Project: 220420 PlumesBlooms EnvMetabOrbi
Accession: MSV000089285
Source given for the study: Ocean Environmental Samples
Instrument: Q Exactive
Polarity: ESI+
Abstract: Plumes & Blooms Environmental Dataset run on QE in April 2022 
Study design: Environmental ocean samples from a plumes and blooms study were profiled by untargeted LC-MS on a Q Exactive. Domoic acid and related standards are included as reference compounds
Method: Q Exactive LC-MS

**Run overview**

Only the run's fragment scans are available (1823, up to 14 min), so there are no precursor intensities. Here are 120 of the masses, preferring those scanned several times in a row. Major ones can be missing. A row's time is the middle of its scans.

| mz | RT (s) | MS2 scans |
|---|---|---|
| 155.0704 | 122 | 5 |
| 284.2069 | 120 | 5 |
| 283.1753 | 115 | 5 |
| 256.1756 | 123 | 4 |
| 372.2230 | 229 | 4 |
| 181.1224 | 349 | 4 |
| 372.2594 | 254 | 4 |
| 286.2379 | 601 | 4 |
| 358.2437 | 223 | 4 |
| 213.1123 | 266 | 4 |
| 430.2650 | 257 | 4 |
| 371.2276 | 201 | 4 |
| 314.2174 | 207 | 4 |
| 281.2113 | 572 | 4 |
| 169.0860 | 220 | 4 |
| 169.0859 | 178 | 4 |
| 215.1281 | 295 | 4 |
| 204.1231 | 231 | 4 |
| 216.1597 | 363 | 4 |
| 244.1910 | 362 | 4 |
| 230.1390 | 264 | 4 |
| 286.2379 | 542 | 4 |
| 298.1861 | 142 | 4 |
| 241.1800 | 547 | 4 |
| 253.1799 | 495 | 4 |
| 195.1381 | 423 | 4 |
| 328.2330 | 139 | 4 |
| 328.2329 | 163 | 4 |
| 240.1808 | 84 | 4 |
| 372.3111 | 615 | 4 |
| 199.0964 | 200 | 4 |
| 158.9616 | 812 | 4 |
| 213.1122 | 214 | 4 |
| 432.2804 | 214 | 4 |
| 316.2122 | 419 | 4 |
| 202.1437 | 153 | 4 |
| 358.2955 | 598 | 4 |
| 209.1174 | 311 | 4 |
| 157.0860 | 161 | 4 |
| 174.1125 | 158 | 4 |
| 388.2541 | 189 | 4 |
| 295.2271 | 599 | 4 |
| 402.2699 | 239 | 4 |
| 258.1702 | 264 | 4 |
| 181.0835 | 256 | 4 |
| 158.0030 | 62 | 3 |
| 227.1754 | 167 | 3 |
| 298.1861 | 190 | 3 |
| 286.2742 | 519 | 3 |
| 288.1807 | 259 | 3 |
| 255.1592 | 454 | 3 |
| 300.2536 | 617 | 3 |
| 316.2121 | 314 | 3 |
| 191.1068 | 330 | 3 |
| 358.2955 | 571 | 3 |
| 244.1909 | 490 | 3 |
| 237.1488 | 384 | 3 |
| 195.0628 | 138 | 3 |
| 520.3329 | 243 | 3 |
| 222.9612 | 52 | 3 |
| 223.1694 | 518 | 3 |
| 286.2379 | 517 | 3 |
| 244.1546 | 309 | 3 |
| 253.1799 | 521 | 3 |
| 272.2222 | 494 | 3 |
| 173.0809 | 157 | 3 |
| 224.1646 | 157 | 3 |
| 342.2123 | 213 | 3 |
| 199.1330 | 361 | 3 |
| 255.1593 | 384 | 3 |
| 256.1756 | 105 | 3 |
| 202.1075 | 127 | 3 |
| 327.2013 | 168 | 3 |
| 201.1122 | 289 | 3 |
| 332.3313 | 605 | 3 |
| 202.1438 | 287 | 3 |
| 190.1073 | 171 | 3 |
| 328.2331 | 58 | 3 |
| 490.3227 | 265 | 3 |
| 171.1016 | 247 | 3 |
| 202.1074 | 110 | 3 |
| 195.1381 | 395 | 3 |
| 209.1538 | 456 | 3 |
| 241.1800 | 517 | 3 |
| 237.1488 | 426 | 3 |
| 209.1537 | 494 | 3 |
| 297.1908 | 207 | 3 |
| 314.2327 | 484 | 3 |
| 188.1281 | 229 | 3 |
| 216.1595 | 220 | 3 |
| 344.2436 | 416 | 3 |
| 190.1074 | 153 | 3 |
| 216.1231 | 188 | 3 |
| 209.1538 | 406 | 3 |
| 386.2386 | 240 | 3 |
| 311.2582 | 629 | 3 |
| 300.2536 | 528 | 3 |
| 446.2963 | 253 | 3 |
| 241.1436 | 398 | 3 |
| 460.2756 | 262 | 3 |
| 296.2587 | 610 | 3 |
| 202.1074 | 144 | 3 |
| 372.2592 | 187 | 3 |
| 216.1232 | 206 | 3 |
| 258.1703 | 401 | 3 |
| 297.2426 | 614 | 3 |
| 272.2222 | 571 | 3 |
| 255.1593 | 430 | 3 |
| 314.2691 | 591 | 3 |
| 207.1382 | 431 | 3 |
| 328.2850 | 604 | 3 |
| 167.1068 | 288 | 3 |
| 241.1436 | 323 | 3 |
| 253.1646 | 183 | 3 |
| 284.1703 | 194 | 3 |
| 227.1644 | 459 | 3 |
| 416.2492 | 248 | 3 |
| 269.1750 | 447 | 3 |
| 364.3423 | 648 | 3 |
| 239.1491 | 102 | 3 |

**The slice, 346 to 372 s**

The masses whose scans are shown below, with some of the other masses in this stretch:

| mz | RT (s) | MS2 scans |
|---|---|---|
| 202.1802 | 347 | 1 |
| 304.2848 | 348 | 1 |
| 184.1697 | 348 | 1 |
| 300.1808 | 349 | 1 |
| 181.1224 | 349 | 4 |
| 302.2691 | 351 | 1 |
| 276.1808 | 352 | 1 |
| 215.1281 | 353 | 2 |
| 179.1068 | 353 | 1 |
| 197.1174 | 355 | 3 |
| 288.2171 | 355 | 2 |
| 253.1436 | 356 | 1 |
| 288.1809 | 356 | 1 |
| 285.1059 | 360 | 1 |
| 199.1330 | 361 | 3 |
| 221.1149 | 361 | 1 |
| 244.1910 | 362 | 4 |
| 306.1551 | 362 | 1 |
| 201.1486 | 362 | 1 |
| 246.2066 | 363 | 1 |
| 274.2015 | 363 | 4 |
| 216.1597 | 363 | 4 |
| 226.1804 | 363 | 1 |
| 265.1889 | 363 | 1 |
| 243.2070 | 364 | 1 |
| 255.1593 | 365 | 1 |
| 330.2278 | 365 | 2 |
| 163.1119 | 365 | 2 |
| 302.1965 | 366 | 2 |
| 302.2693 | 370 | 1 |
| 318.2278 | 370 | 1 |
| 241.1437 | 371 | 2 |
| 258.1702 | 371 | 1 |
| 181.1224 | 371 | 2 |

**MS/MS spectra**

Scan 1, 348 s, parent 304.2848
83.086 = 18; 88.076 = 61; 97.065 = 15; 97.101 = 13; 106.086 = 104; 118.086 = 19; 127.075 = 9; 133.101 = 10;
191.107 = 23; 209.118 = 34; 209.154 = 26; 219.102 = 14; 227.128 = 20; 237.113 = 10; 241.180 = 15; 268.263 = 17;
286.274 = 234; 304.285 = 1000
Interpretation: Likely formula C17H37NO3 ([M+H]+, ion C17H38NO3+). Class: Organonitrogen compounds.
Peaks:
304.285 = C17H38NO3+ (precursor)
286.274 = C17H36NO2+ (loss of H2O)
268.263 = C17H34NO+ (loss of 2 H2O)
127.075 = C7H11O2+
118.086 = C5H12NO2+
106.086 = C4H12NO2+
97.101 = C7H13+
97.065 = C6H9O+
88.076 = C4H10NO+
83.086 = C6H11+
Possible structures for C17H37NO3 [M+H]+ (probability):
CCCCCCCCCCCC(O)CN(CCO)CCO (in silico), p=14%
CCCCCCCCCC(O)CCCN(CCO)CCO (in silico), p=3%
not listed, p=83%

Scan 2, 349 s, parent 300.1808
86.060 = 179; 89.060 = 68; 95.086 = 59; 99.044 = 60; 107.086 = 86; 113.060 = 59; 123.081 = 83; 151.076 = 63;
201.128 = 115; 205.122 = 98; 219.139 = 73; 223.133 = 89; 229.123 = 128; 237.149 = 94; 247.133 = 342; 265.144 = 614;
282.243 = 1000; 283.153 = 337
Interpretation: Likely formula C15H22O5 ([M+NH4]+, ion C15H26NO5+).
Peaks:
265.144 = C15H21O4+ (loss of H2O + NH3)
247.133 = C15H19O3+ (loss of 2 H2O + NH3)
237.149 = C14H21O3+ (loss of CH5NO2)
229.123 = C15H17O2+
223.133 = C13H19O3+ (loss of C2H7NO2)
219.139 = C14H19O2+
205.122 = C13H17O2+
201.128 = C14H17O+
151.076 = C9H11O2+
123.081 = C8H11O+
113.060 = C6H9O2+
107.086 = C8H11+
99.044 = C5H7O2+
95.086 = C7H11+
89.060 = C4H9O2+

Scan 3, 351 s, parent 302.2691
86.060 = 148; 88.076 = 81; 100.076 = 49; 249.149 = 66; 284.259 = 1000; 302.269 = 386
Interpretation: Ion formula C17H36NO3+; adduct and structure open.
Peaks:
302.269 = C17H36NO3+ (precursor)
284.259 = C17H34NO2+ (loss of H2O)
100.076 = C5H10NO+
88.076 = C4H10NO+
86.060 = C4H8NO+
Possible structures for C17H35NO3 [M+H]+ (probability):
2-[2-hydroxytridecyl(dimethyl)azaniumyl]acetate, CCCCCCCCCCCC(O)C[N+](C)(C)CC(=O)[O-], p=8%
CCCCCCCCCCCC(=O)CN(CCO)CCO (in silico), p=7%
not listed, p=85%

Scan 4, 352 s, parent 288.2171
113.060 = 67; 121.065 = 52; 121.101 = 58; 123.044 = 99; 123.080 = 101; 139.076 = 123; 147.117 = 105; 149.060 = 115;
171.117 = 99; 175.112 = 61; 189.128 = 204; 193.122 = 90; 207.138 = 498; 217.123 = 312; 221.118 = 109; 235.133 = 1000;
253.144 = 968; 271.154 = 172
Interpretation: Likely formula C15H26O4 ([M+NH4]+, ion C15H30NO4+). Much of the strong signal is not assigned to this ion.

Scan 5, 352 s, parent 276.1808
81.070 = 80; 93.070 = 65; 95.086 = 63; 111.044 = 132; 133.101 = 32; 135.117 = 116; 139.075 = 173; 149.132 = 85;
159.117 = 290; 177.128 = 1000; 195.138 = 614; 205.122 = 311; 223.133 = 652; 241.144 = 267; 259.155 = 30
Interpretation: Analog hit: 4-Oxododecanedioic acid | O=C(O)CCCCCCCC(=O)CCC(=O)O | [M+NH4]+ | delta +14.0157 | +CH2. Formula C13H22O5, [M+NH4]+. The link is tentative.
Peaks:
241.144 = C13H21O4+ (loss of H2O + NH3)
223.133 = C13H19O3+ (loss of 2 H2O + NH3)
205.122 = C13H17O2+
195.138 = C12H19O2+
177.128 = C12H17O+
159.117 = C12H15+
149.132 = C11H17+
139.075 = C8H11O2+
135.117 = C10H15+
111.044 = C6H7O2+
95.086 = C7H11+
93.070 = C7H9+

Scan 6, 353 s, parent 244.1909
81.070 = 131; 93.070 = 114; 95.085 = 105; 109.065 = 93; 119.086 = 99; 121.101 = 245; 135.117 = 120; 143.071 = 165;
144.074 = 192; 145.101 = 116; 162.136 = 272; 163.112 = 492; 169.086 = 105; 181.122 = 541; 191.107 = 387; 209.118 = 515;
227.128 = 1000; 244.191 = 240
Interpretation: Ion formula C13H26NO3+; adduct and structure open. A better scan would help confirm this. Much of the strong signal is not assigned to this ion.

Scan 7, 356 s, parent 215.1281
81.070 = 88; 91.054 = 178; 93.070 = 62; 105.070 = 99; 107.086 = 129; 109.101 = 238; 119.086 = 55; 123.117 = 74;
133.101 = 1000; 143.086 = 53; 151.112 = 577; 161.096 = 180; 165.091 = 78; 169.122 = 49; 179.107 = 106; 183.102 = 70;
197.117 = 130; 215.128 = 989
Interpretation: A weak lead: FA 11:2;O2, C11H18O4, [M+H]+.
Peaks:
215.128 = C11H19O4+ (precursor)
197.117 = C11H17O3+ (loss of H2O)
183.102 = C10H15O3+ (loss of CH4O)
179.107 = C11H15O2+ (loss of 2 H2O)
169.122 = C10H17O2+ (loss of CH2O2)
165.091 = C10H13O2+
161.096 = C11H13O+ (loss of 3 H2O)
151.112 = C10H15O+ (loss of CH2O2 + H2O)
143.086 = C11H11+
123.117 = C9H15+ (loss of C2H4O4)
119.086 = C9H11+
109.101 = C8H13+
107.086 = C8H11+
105.070 = C8H9+
93.070 = C7H9+
91.054 = C7H7+
81.070 = C6H9+

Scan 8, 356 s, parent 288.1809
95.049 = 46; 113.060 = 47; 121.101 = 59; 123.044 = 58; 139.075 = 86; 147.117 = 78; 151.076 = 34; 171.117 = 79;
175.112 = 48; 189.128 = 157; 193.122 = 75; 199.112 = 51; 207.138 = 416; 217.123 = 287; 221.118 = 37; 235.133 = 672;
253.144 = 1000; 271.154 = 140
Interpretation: Likely formula C14H22O5 ([M+NH4]+, ion C14H26NO5+).
Peaks:
271.154 = C14H23O5+ (loss of NH3)
253.144 = C14H21O4+ (loss of H2O + NH3)
235.133 = C14H19O3+ (loss of 2 H2O + NH3)
217.123 = C14H17O2+
207.138 = C13H19O2+
199.112 = C14H15O+
193.122 = C12H17O2+
189.128 = C13H17O+
175.112 = C12H15O+
171.117 = C13H15+
147.117 = C11H15+
139.075 = C8H11O2+
123.044 = C7H7O2+
113.060 = C6H9O2+
95.049 = C6H7O+

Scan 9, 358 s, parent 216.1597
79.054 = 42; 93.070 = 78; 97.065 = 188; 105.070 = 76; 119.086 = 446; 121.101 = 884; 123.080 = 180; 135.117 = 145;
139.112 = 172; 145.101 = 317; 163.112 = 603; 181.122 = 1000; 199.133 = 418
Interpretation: Likely formula C11H18O3 ([M+NH4]+, ion C11H22NO3+).
Peaks:
199.133 = C11H19O3+ (loss of NH3)
181.122 = C11H17O2+ (loss of H2O + NH3)
163.112 = C11H15O+ (loss of 2 H2O + NH3)
145.101 = C11H13+
139.112 = C9H15O+ (loss of C2H7NO2)
135.117 = C10H15+
123.080 = C8H11O+
119.086 = C9H11+
105.070 = C8H9+
97.065 = C6H9O+
93.070 = C7H9+
79.054 = C6H7+
Possible structures for C11H18O3 [M+NH4]+ (probability):
5-(6-oxoheptyl)oxolan-2-one, CC(=O)CCCCCC1CCC(=O)O1, p=30%
undecane-2,5,10-trione, CC(=O)CCCCC(=O)CCC(C)=O, p=12%
CC(=O)CCCCC1OC(=O)CC1C (in silico), p=4%
not listed, p=54%

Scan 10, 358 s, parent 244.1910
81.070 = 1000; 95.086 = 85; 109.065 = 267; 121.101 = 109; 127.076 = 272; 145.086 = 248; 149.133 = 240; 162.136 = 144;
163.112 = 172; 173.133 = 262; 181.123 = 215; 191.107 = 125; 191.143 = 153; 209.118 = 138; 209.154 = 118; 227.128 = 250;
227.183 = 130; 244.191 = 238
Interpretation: Likely formula C13H22O3 ([M+NH4]+, ion C13H26NO3+).
Peaks:
244.191 = C13H26NO3+ (precursor)
209.154 = C13H21O2+ (loss of H2O + NH3)
191.143 = C13H19O+ (loss of 2 H2O + NH3)
181.123 = C11H17O2+
173.133 = C13H17+
163.112 = C11H15O+
149.133 = C11H17+
145.086 = C7H13O3+ (loss of C6H13N)
127.076 = C7H11O2+
109.065 = C7H9O+
95.086 = C7H11+
81.070 = C6H9+

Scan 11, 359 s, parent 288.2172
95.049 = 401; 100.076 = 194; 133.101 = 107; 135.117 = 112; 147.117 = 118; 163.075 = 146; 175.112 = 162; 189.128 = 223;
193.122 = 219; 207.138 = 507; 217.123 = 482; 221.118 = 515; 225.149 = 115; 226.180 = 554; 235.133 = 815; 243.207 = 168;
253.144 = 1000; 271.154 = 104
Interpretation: Best ion formula, uncertain: C15H30NO4+. Much of the strong signal is not assigned to this ion.

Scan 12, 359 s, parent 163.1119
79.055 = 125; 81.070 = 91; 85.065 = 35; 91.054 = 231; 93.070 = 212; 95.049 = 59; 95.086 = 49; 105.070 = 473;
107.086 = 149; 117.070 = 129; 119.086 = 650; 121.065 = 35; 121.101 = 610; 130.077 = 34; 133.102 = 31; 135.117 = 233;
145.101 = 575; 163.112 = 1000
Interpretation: Elutes with scan 9, and the two masses fit one molecule, C11H18O3, as [M+NH4]+ there and [M+H-2H2O]+ here. The ion is then C11H15O+.
Peaks:
163.112 = C11H15O+ (precursor)
145.101 = C11H13+ (loss of H2O)
135.117 = C10H15+ (loss of CO)
121.065 = C8H9O+ (loss of C3H6)
119.086 = C9H11+ (loss of C2H4O)
117.070 = C9H9+ (loss of C2H6O)
107.086 = C8H11+ (loss of C3H4O)
105.070 = C8H9+ (loss of C3H6O)
95.086 = C7H11+ (loss of C4H4O)
95.049 = C6H7O+ (loss of C5H8)
93.070 = C7H9+ (loss of C4H6O)
91.054 = C7H7+ (loss of C4H8O)
85.065 = C5H9O+ (loss of C6H6)
81.070 = C6H9+ (loss of C5H6O)
79.055 = C6H7+ (loss of C5H8O)

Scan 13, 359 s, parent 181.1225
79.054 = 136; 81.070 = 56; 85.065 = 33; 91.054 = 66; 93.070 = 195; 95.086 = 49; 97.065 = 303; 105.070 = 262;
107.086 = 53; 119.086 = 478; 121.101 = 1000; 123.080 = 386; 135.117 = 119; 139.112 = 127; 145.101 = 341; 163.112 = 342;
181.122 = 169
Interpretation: Level 3: related to the [M+H-H2O]+ ion of 3-hydroxy-4-decenoic acid, CCCCCC=CC(O)CC(=O)O, with +C (+12.0000 Da). Ion formula C11H17O2+. The formula is firmer than the structure.
Peaks:
181.122 = C11H17O2+ (precursor)
163.112 = C11H15O+ (loss of H2O)
145.101 = C11H13+ (loss of 2 H2O)
135.117 = C10H15+ (loss of CH2O2)
123.080 = C8H11O+ (loss of C3H6O)
119.086 = C9H11+ (loss of C2H6O2)
107.086 = C8H11+ (loss of C3H6O2)
105.070 = C8H9+ (loss of C3H8O2)
97.065 = C6H9O+ (loss of C5H8O)
95.086 = C7H11+ (loss of C4H6O2)
93.070 = C7H9+ (loss of C4H8O2)
91.054 = C7H7+ (loss of C4H10O2)
85.065 = C5H9O+ (loss of C6H8O)
81.070 = C6H9+
79.054 = C6H7+

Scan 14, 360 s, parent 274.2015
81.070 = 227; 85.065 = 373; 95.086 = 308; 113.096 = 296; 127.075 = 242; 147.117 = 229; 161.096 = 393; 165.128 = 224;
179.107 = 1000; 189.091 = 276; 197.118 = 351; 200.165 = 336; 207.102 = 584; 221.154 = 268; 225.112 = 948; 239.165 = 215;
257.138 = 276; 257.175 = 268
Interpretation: Ion formula C14H28NO4+; adduct and structure open.
Peaks:
257.175 = C14H25O4+ (loss of NH3)
239.165 = C14H23O3+ (loss of H2O + NH3)
221.154 = C14H21O2+ (loss of 2 H2O + NH3)
200.165 = C11H22NO2+ (loss of C3H6O2)
197.118 = C11H17O3+
179.107 = C11H15O2+
165.128 = C11H17O+
161.096 = C11H13O+
147.117 = C11H15+
127.075 = C7H11O2+
113.096 = C7H13O+
95.086 = C7H11+
85.065 = C5H9O+
81.070 = C6H9+

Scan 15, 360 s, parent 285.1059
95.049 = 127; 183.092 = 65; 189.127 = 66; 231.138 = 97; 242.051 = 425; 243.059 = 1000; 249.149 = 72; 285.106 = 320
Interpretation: Best ion formula, uncertain: C16H17N2OS+.
Peaks:
285.106 = C16H17N2OS+ (precursor)
243.059 = C13H11N2OS+ (loss of C3H6)
242.051 = C13H10N2OS+•
183.092 = C12H11N2+
95.049 = C6H7O+

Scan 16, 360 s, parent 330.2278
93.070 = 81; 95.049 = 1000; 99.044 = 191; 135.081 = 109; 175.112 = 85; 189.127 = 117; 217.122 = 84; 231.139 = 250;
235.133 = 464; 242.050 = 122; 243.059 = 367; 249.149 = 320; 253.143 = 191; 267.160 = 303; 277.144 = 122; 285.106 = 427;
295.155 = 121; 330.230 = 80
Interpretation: Likely formula C17H28O5 ([M+NH4]+, ion C17H32NO5+).
Peaks:
330.230 = C17H32NO5+ (precursor)
267.160 = C15H23O4+
253.143 = C14H21O4+
249.149 = C15H21O3+
235.133 = C14H19O3+
231.139 = C15H19O2+
217.122 = C14H17O2+
175.112 = C12H15O+
135.081 = C9H11O+
99.044 = C5H7O2+
95.049 = C6H7O+
93.070 = C7H9+

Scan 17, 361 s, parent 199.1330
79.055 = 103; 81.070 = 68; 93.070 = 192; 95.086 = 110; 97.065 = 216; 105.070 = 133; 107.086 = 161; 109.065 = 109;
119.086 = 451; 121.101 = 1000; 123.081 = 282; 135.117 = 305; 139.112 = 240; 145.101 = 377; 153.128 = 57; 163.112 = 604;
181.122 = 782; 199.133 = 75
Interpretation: Comes out with scan 9, and the two masses fit one molecule, C11H18O3, as [M+NH4]+ there and [M+H]+ here. So this ion is probably C11H19O3+.
Peaks:
199.133 = C11H19O3+ (precursor)
181.122 = C11H17O2+ (loss of H2O)
163.112 = C11H15O+ (loss of 2 H2O)
153.128 = C10H17O+ (loss of CH2O2)
145.101 = C11H13+ (loss of 3 H2O)
139.112 = C9H15O+ (loss of C2H4O2)
135.117 = C10H15+ (loss of CH2O2 + H2O)
123.081 = C8H11O+ (loss of C3H8O2)
119.086 = C9H11+
109.065 = C7H9O+ (loss of C4H10O2)
107.086 = C8H11+ (loss of C3H8O3)
105.070 = C8H9+
97.065 = C6H9O+
95.086 = C7H11+
93.070 = C7H9+
81.070 = C6H9+
79.055 = C6H7+

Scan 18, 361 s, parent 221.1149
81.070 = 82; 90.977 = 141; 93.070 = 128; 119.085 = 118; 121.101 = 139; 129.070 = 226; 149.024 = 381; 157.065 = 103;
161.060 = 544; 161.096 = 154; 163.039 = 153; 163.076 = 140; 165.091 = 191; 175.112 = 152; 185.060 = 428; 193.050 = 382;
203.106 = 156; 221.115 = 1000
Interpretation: Comes out with scan 9, and together they fit one molecule, C11H18O3, as [M+NH4]+ there and [M+Na]+ here. The ion is then C11H18NaO3+.

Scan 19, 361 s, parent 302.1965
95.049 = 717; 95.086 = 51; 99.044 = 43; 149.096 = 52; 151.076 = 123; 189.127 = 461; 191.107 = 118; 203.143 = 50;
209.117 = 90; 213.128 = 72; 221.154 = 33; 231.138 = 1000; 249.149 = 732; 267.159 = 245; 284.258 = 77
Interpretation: Ion formula C15H28NO5+; adduct and structure open.
Peaks:
267.159 = C15H23O4+ (loss of H2O + NH3)
249.149 = C15H21O3+ (loss of 2 H2O + NH3)
231.138 = C15H19O2+
213.128 = C15H17O+
209.117 = C12H17O3+
203.143 = C14H19O+
191.107 = C12H15O2+
189.127 = C13H17O+
151.076 = C9H11O2+
149.096 = C10H13O+
99.044 = C5H7O2+
95.086 = C7H11+
95.049 = C6H7O+

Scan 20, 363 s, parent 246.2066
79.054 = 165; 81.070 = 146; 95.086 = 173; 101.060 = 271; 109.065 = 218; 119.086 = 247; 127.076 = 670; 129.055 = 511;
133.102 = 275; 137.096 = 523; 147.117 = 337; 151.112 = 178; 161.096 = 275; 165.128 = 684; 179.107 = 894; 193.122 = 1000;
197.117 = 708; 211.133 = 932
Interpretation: Ion formula C13H28NO3+; adduct and structure open. A better scan would help confirm this. Much of the strong signal is not assigned to this ion.

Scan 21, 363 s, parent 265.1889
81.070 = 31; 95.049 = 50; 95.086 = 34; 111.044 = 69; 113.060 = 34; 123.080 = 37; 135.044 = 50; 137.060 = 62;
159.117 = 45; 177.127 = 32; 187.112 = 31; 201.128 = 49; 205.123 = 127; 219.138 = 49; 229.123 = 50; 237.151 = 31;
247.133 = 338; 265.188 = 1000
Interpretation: Ion formula C13H26N2NaO2+; adduct and structure open. Another ion of the same compound would help confirm this.

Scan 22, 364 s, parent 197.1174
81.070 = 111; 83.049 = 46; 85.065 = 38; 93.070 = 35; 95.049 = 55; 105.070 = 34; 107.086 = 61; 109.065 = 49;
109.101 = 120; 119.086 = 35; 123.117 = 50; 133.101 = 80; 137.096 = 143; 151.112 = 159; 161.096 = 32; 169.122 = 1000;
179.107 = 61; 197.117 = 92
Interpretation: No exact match. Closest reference: Geranic acid, CC(C)=CCCC(C)=CC(=O)O ([M+H-H2O]+ 151.1117), shifted by +46.0055 (+CH2O2). That gives C11H17O3+. The link is tentative.
Peaks:
197.117 = C11H17O3+ (precursor)
179.107 = C11H15O2+ (loss of H2O)
169.122 = C10H17O2+ (loss of CO)
123.117 = C9H15+ (loss of C2H2O3)
109.101 = C8H13+ (loss of C3H4O3)
109.065 = C7H9O+ (loss of C4H8O2)
107.086 = C8H11+ (loss of C3H6O3)
105.070 = C8H9+ (loss of C3H8O3)
95.049 = C6H7O+
93.070 = C7H9+
81.070 = C6H9+

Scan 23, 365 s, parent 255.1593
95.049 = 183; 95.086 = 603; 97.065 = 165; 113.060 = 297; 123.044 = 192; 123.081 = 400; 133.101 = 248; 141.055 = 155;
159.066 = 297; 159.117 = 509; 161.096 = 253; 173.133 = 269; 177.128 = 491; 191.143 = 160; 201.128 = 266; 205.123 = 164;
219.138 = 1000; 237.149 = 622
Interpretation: Ion formula C14H23O4+; adduct and structure open.
Peaks:
237.149 = C14H21O3+ (loss of H2O)
219.138 = C14H19O2+ (loss of 2 H2O)
205.123 = C13H17O2+
201.128 = C14H17O+ (loss of 3 H2O)
191.143 = C13H19O+ (loss of CH2O2 + H2O)
177.128 = C12H17O+ (loss of C2H6O3)
173.133 = C13H17+
161.096 = C11H13O+
159.117 = C12H15+
159.066 = C7H11O4+ (loss of C7H12)
141.055 = C7H9O3+
123.081 = C8H11O+
123.044 = C7H7O2+
113.060 = C6H9O2+
97.065 = C6H9O+
95.086 = C7H11+
95.049 = C6H7O+

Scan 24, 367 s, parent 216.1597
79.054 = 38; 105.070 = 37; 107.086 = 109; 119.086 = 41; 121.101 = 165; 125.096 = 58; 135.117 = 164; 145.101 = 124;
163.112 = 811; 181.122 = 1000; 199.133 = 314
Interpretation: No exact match. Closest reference: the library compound, CC(C)(O)C1CC=C(CCO)C(O)C1 ([M+NH4]+ 218.1751), shifted by -2.0157 (-H2). That gives C11H18O3 ([M+NH4]+). The formula is firmer than the structure.
Peaks:
181.122 = C11H17O2+ (loss of H2O + NH3)
163.112 = C11H15O+ (loss of 2 H2O + NH3)
145.101 = C11H13+
125.096 = C8H13O+ (loss of C3H9NO2)
119.086 = C9H11+
107.086 = C8H11+
105.070 = C8H9+
79.054 = C6H7+

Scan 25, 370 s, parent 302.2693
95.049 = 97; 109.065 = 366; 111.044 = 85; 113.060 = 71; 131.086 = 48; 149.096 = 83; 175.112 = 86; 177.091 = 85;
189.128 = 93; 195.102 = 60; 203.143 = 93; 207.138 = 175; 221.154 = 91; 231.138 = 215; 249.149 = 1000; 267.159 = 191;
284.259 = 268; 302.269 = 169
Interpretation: Ion formula C17H36NO3+; adduct and structure open. A better scan would help confirm this. Much of the strong signal is not assigned to this ion.

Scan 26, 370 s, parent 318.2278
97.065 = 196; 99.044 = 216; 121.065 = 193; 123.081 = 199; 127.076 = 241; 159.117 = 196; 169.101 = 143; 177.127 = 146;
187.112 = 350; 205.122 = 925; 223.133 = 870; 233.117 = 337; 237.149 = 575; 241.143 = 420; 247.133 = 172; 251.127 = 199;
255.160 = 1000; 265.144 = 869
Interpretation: Best ion formula, uncertain: C16H32NO5+. A better scan would help confirm this.
Peaks:
255.160 = C14H23O4+
241.143 = C13H21O4+
237.149 = C14H21O3+
223.133 = C13H19O3+
205.122 = C13H17O2+
187.112 = C13H15O+
169.101 = C13H13+
159.117 = C12H15+
127.076 = C7H11O2+
123.081 = C8H11O+
121.065 = C8H9O+
99.044 = C5H7O2+
97.065 = C6H9O+

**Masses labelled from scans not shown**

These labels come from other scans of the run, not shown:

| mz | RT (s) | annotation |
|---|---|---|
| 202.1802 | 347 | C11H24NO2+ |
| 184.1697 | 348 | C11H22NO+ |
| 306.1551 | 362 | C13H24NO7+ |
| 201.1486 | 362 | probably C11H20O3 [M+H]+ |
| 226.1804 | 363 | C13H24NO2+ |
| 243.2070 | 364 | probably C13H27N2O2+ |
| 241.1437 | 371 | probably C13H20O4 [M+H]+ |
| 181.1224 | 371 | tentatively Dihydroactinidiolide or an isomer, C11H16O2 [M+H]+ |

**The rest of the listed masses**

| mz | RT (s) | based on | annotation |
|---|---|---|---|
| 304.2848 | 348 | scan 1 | probably C17H37NO3 [M+H]+ |
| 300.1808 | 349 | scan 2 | probably C15H22O5 [M+NH4]+ |
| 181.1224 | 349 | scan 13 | C11H17O2+ |
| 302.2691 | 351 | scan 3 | C17H36NO3+ |
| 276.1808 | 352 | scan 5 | probably C13H22O5 [M+NH4]+ |
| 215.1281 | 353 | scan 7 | tentatively FA 11:2;O2, C11H18O4 [M+H]+ |
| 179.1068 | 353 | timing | probably [M+H-2H2O]+ of the molecule that gives 215.1281 (tentatively FA 11:2;O2) |
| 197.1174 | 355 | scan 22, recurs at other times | C11H17O3+ (perhaps background, or a peak's tail) |
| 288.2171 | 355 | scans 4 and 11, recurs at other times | probably C15H26O4 [M+NH4]+ (the spectrum may be mixed) (perhaps background, or a peak's tail) |
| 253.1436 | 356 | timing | probably [M+H-H2O]+ of the molecule that gives 288.1809 (C14H22O5) |
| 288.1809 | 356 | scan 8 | probably C14H22O5 [M+NH4]+ |
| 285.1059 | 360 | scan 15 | tentatively C16H17N2OS+ |
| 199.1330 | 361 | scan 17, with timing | probably [M+H]+ of the molecule that gives 216.1597 (C11H18O3) |
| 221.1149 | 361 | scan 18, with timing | probably [M+Na]+ of the molecule that gives 216.1597 (C11H18O3) |
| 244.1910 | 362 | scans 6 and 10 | probably C13H22O3 [M+NH4]+ |
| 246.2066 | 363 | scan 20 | probably C13H28NO3+ (the spectrum may be mixed) |
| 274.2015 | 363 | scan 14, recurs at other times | C14H28NO4+ (perhaps background, or a peak's tail) |
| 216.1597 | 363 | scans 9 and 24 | probably C11H18O3 [M+NH4]+ |
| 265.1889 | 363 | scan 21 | probably C13H26N2NaO2+ |
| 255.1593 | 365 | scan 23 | C14H23O4+ |
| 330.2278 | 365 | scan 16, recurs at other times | probably C17H28O5 [M+NH4]+ (perhaps background, or a peak's tail) |
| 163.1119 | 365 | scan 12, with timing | probably [M+H-2H2O]+ of the molecule that gives 216.1597 (C11H18O3) |
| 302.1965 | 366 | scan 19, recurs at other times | C15H28NO5+ (perhaps background, or a peak's tail) |
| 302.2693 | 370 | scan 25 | probably C17H36NO3+ (the spectrum may be mixed) |
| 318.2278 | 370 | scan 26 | tentatively C16H32NO5+ |
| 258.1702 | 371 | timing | probably [M+NH4]+ of the molecule that gives 241.1437 (C13H20O4) |

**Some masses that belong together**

- At 353 s, 2 masses probably come from one molecule, tentatively FA 11:2;O2 (C11H18O4): 215.1281 [M+H]+ and 179.1068 [M+H-2H2O]+.
- At 356 s, 2 masses probably come from one molecule, C14H22O5: 288.1809 [M+NH4]+ and 253.1436 [M+H-H2O]+.
- At 363 s, 4 masses probably come from one molecule, C11H18O3: 216.1597 [M+NH4]+, 199.1330 [M+H]+, 221.1149 [M+Na]+ and 163.1119 [M+H-2H2O]+.
- At 371 s, 2 masses probably come from one molecule, C13H20O4: 241.1437 [M+H]+ and 258.1702 [M+NH4]+.